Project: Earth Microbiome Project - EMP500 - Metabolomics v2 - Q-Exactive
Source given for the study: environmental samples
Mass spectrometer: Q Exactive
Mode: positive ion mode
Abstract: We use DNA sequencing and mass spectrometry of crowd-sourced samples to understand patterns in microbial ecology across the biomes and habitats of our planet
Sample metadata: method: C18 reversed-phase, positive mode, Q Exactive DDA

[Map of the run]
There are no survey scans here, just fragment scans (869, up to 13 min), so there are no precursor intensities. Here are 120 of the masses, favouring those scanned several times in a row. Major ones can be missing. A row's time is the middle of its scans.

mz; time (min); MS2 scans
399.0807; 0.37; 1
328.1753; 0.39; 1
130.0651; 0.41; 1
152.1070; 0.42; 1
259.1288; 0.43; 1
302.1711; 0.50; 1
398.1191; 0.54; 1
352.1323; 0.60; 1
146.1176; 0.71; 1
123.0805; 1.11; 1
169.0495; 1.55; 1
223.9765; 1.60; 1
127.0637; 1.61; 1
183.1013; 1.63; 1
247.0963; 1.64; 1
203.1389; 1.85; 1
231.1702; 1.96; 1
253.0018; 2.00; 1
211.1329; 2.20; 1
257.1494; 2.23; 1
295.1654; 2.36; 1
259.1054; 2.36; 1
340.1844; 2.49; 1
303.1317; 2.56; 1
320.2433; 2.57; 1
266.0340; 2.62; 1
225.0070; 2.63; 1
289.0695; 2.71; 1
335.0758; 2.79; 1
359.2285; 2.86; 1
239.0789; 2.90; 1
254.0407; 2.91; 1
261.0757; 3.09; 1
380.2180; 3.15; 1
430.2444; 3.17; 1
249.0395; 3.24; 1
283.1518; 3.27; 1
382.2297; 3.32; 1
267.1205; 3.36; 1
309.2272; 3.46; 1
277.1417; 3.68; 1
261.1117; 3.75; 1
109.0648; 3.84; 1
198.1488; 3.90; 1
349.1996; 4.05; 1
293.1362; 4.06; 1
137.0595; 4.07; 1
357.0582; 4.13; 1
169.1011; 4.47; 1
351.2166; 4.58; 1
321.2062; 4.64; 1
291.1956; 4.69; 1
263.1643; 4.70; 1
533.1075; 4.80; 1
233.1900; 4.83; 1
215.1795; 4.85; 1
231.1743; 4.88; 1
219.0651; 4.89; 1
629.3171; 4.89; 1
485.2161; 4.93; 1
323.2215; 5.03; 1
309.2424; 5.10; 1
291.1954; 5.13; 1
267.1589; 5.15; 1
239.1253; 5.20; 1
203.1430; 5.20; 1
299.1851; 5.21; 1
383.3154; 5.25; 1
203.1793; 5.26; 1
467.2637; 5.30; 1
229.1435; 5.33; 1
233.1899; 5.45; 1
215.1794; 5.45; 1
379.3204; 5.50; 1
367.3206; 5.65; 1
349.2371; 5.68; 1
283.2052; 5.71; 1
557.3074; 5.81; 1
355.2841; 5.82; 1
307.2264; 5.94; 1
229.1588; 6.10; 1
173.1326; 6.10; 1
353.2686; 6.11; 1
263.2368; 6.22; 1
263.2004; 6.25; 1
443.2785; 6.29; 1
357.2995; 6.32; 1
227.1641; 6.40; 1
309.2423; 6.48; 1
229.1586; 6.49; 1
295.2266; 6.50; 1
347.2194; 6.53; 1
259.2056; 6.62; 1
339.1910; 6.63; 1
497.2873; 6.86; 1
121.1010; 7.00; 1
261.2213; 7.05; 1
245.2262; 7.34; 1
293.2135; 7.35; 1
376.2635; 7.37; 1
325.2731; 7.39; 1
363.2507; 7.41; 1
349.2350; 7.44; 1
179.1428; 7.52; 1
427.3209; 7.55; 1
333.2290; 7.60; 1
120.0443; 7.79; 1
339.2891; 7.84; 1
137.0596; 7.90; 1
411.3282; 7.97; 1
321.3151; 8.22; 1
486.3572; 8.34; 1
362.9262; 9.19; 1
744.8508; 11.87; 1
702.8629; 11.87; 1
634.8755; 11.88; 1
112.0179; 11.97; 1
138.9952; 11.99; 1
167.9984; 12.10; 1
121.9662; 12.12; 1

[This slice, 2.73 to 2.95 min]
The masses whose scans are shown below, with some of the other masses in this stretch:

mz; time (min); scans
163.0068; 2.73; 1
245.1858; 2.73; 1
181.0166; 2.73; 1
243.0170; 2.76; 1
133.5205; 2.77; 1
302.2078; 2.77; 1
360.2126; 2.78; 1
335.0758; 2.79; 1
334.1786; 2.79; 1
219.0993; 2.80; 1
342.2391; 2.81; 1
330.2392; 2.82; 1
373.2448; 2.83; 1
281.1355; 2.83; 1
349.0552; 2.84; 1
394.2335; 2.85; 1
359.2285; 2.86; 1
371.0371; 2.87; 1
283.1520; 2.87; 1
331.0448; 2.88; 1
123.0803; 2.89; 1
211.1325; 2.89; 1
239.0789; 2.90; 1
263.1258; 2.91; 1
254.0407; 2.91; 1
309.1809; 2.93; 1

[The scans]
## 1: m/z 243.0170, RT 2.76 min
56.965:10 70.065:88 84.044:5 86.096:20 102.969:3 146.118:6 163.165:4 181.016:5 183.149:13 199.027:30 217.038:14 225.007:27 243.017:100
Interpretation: Mass differences fit H2O to 225.007, CO2 to 199.027. Fragments with one fitting formula: 84.044 C4H6NO+. Formula: undetermined. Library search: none.

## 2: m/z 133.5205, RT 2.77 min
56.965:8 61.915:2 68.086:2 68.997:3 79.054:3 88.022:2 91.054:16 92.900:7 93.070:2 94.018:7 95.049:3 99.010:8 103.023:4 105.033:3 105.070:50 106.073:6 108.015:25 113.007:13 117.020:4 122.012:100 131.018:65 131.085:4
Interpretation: Formula: undetermined. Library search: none.

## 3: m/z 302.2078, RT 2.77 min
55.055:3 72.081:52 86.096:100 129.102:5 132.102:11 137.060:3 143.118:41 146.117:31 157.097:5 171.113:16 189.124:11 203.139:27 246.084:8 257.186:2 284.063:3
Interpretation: Ion C14H28N3O4+, likely [M+H]+ of C14H27N3O4; structure open.
Assigned peaks:
- 72.081: C4H10N+
- 86.096: C5H12N+
- 129.102: C6H13N2O+
- 132.102: C6H14NO2+
- 143.118: C7H15N2O+
- 146.117: C7H16NO2+
- 157.097: C7H13N2O2+
- 171.113: C8H15N2O2+
- 189.124: C8H17N2O3+
- 203.139: C9H19N2O3+ loss of C5H9NO

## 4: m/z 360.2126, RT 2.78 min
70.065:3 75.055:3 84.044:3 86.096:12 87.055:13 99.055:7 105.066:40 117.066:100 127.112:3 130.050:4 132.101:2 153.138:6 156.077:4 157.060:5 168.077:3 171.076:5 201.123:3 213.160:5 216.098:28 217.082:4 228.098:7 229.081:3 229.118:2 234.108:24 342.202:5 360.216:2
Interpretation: Ion C16H30N3O6+, likely [M+H]+ of C16H29N3O6; structure open. Class: Carboxylic acids and derivatives.
Assigned peaks:
- 86.096: C5H12N+
- 87.055: C3H7N2O+
- 99.055: C4H7N2O+
- 105.066: C3H9N2O2+
- 117.066: C4H9N2O2+
- 153.138: C9H17N2+
- 157.060: C6H9N2O3+
- 171.076: C7H11N2O3+
- 213.160: C11H21N2O2+
- 216.098: C8H14N3O4+
- 217.082: C8H13N2O5+
- 228.098: C9H14N3O4+
- 234.108: C8H16N3O5+
- 342.202: C16H28N3O5+ loss of H2O
- 360.216: C16H30N3O6+ (precursor)

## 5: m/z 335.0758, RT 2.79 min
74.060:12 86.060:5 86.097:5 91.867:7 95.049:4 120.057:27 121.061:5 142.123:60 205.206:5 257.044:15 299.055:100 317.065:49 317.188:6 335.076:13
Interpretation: Best ion formula, uncertain: C16H15O8+.
Assigned peaks:
- 120.057: C8H8O+•
- 257.044: C14H9O5+ loss of C2H6O3
- 299.055: C16H11O6+ loss of 2 H2O
- 317.065: C16H13O7+ loss of H2O
- 335.076: C16H15O8+ (precursor)

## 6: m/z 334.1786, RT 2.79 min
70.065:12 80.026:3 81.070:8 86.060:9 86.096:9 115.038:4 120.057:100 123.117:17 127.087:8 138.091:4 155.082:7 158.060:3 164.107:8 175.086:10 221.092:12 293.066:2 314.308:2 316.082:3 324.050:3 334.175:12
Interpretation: Ion C16H29ClNO4+, likely [M+H]+ of C16H28ClNO4; structure open.
Ranked candidates for C16H28ClNO4 [M+H]+:
- CC1(C)CC(OC(=O)CCCC(=O)O)CC(C)(C)N1CCCl (in silico): 0.14
- none of these: 0.86
Assigned peaks:
- 70.065: C4H8N+
- 81.070: C6H9+
- 86.060: C4H8NO+
- 86.096: C5H12N+
- 115.038: C5H7O3+
- 120.057: C5H11ClN+
- 123.117: C9H15+
- 138.091: C8H12NO+
- 164.107: C10H14NO+
- 334.175: C16H29ClNO4+ (precursor)

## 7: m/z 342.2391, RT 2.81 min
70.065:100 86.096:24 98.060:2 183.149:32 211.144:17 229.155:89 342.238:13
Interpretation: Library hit: diprotin A; C17H31N3O4; [M+H]+; CCC(C)C(N)C(=O)N1CCCC1C(=O)NC(C(=O)O)C(C)CC. Isomers are not excluded. Belongs to Organic acids and derivatives / Carboxylic acids and derivatives.
Assigned peaks:
- 70.065: C4H8N+
- 86.096: C5H12N+
- 98.060: C5H8NO+
- 183.149: C10H19N2O+
- 211.144: C11H19N2O2+
- 229.155: C11H21N2O3+
- 342.238: C17H32N3O4+ (precursor)

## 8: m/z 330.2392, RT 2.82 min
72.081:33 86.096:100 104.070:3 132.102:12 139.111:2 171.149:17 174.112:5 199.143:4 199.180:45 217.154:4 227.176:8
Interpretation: Ion C16H32N3O4+, likely [M+H]+ of C16H31N3O4; structure open.
Assigned peaks:
- 72.081: C4H10N+
- 86.096: C5H12N+
- 132.102: C6H14NO2+
- 171.149: C9H19N2O+
- 174.112: C8H16NO3+
- 199.143: C10H19N2O2+
- 199.180: C11H23N2O+
- 217.154: C10H21N2O3+
- 227.176: C12H23N2O2+

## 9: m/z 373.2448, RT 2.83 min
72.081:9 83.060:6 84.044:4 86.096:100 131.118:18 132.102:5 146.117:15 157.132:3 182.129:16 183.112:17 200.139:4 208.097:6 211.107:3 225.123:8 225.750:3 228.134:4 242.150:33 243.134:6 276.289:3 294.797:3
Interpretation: Ion C17H33N4O5+, likely [M+H]+ of C17H32N4O5; structure open.
Assigned peaks:
- 72.081: C4H10N+
- 83.060: C4H7N2+
- 84.044: C4H6NO+
- 86.096: C5H12N+
- 131.118: C6H15N2O+
- 132.102: C6H14NO2+
- 146.117: C7H16NO2+
- 182.129: C9H16N3O+
- 183.112: C9H15N2O2+
- 225.123: C11H17N2O3+
- 228.134: C10H18N3O3+
- 242.150: C11H20N3O3+
- 243.134: C11H19N2O4+

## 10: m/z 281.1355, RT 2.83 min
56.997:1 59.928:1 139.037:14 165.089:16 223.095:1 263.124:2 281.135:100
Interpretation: Ion C13H22NaO5+, likely [M+Na]+ of C13H22O5; structure open.
Assigned peaks:
- 56.997: C2HO2+
- 139.037: C5H8NaO3+
- 165.089: C8H14NaO2+
- 223.095: C10H16NaO4+ loss of C3H6O
- 281.135: C13H22NaO5+ (precursor)

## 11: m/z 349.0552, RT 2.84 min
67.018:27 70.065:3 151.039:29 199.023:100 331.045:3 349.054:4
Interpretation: Ion formula C16H13O9+; adduct and structure open.
Assigned peaks:
- 67.018: C4H3O+
- 151.039: C8H7O3+
- 199.023: C8H7O6+
- 349.054: C16H13O9+ (precursor)

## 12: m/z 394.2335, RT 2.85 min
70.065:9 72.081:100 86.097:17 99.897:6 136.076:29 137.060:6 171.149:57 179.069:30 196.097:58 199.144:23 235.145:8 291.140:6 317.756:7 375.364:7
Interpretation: Ion C20H32N3O5+, likely [M+H]+ of C20H31N3O5; structure open. Class: Polypeptides.
Ranked candidates for C20H31N3O5 [M+H]+:
- COC(=O)C(Cc1ccc(O)cc1)NC(=O)C(NC(=O)C(N)C(C)C)C(C)C (in silico): 0.21
- none of these: 0.79
Assigned peaks:
- 70.065: C4H8N+
- 72.081: C4H10N+
- 86.097: C5H12N+
- 136.076: C8H10NO+
- 137.060: C8H9O2+
- 171.149: C9H19N2O+
- 179.069: C10H11O3+
- 196.097: C10H14NO3+
- 199.144: C10H19N2O2+
- 235.145: C13H19N2O2+

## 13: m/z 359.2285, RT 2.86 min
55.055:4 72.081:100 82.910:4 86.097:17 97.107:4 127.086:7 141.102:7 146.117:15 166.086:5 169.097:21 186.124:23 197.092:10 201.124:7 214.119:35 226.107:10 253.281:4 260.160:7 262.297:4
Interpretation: Ion C16H31N4O5+, likely [M+H]+ of C16H30N4O5; structure open.
Ranked candidates for C16H30N4O5 [M+H]+:
- COC(=O)C(CC(C)C)NC(=O)C(CC(N)=O)NC(=O)C(N)C(C)C (in silico): 0.06
- CCC(C)C(NC(=O)C(CC(N)=O)NC(=O)C(N)C(C)C)C(=O)OC (in silico): 0.05
- none of these: 0.89
Assigned peaks:
- 55.055: C4H7+
- 72.081: C4H10N+
- 86.097: C5H12N+
- 127.086: C6H11N2O+
- 141.102: C7H13N2O+
- 146.117: C7H16NO2+
- 166.086: C9H12NO2+
- 169.097: C8H13N2O2+
- 186.124: C8H16N3O2+
- 197.092: C9H13N2O3+
- 201.124: C9H17N2O3+
- 214.119: C9H16N3O3+
- 226.107: C11H16NO4+
- 260.160: C11H22N3O4+ loss of C5H9NO

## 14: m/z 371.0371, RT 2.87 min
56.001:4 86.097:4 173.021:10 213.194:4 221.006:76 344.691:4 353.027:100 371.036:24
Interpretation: Best ion formula, uncertain: C16H12NaO9+.
Assigned peaks:
- 173.021: C8H6NaO3+
- 221.006: C8H6NaO6+
- 353.027: C16H10NaO8+ loss of H2O
- 371.036: C16H12NaO9+ (precursor)

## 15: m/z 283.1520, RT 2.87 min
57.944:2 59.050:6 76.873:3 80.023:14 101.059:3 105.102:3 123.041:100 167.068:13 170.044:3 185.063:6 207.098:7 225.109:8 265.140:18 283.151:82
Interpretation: Best ion formula, uncertain: C13H24NaO5+. This scan alone may not settle the call.
Assigned peaks:
- 59.050: C3H7O+
- 123.041: C5H8NaO2+
- 167.068: C7H12NaO3+
- 207.098: C10H16NaO3+ loss of C3H8O2
- 225.109: C10H18NaO4+ loss of C3H6O
- 283.151: C13H24NaO5+ (precursor)

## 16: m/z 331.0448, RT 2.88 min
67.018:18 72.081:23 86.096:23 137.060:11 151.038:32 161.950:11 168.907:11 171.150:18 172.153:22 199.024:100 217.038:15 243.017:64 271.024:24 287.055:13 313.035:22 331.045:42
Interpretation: Mass differences fit H2O to 313.035, CO2 to 287.055, C2H4O2 to 271.024. Fragments with one fitting formula: 151.038 C8H7O3+, 86.096 C5H12N+, 72.081 C4H10N+, 67.018 C4H3O+. Often a marker: 86.096 (leucine or isoleucine immonium); isomers are possible. Formula: undetermined. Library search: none.

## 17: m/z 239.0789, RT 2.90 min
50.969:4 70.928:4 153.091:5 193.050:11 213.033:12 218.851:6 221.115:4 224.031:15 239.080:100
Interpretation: Best ion formula, uncertain: C9H16KN2O3+. This ion alone may not settle the call.

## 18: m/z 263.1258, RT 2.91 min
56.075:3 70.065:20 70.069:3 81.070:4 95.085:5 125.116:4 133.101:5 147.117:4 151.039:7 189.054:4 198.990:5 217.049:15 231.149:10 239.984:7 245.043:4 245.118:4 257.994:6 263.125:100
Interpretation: Fragments with one fitting formula: 95.085 C7H11+, 81.070 C6H9+, 70.065 C4H8N+. Often a marker: 70.065 (proline immonium); isomers are possible. Formula: undetermined. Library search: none.

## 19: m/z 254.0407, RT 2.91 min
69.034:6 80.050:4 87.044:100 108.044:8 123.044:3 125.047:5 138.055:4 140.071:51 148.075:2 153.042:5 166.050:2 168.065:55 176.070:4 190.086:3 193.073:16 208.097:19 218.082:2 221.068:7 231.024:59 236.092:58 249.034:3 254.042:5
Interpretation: Fragments with one fitting formula: 140.071 C7H10NO2+, 108.044 C6H6NO+, 87.044 C4H7O2+, 69.034 C4H5O+. Formula: undetermined. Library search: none.

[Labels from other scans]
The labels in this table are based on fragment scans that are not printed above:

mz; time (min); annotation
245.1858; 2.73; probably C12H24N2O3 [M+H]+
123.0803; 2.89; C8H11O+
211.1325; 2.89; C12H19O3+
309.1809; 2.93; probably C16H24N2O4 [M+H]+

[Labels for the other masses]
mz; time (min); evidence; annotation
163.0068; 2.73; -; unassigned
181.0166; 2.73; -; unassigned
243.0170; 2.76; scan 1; unassigned
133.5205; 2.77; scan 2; unassigned
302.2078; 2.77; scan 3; probably C14H27N3O4 [M+H]+
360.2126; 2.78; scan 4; probably C16H29N3O6 [M+H]+
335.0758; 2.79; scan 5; tentatively C16H15O8+
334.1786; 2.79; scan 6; probably C16H28ClNO4 [M+H]+
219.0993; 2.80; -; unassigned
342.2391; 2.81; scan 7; putatively diprotin A or an isomer, C17H31N3O4 [M+H]+
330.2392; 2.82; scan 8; probably C16H31N3O4 [M+H]+
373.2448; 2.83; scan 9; probably C17H32N4O5 [M+H]+
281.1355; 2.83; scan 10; probably C13H22O5 [M+Na]+
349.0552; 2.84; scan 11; C16H13O9+
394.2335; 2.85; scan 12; probably C20H31N3O5 [M+H]+
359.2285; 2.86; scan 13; probably C16H30N4O5 [M+H]+
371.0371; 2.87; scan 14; tentatively C16H12NaO9+
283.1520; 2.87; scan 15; tentatively C13H24NaO5+
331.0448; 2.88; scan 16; unassigned
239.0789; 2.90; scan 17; tentatively C9H16KN2O3+
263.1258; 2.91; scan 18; unassigned
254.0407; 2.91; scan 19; unassigned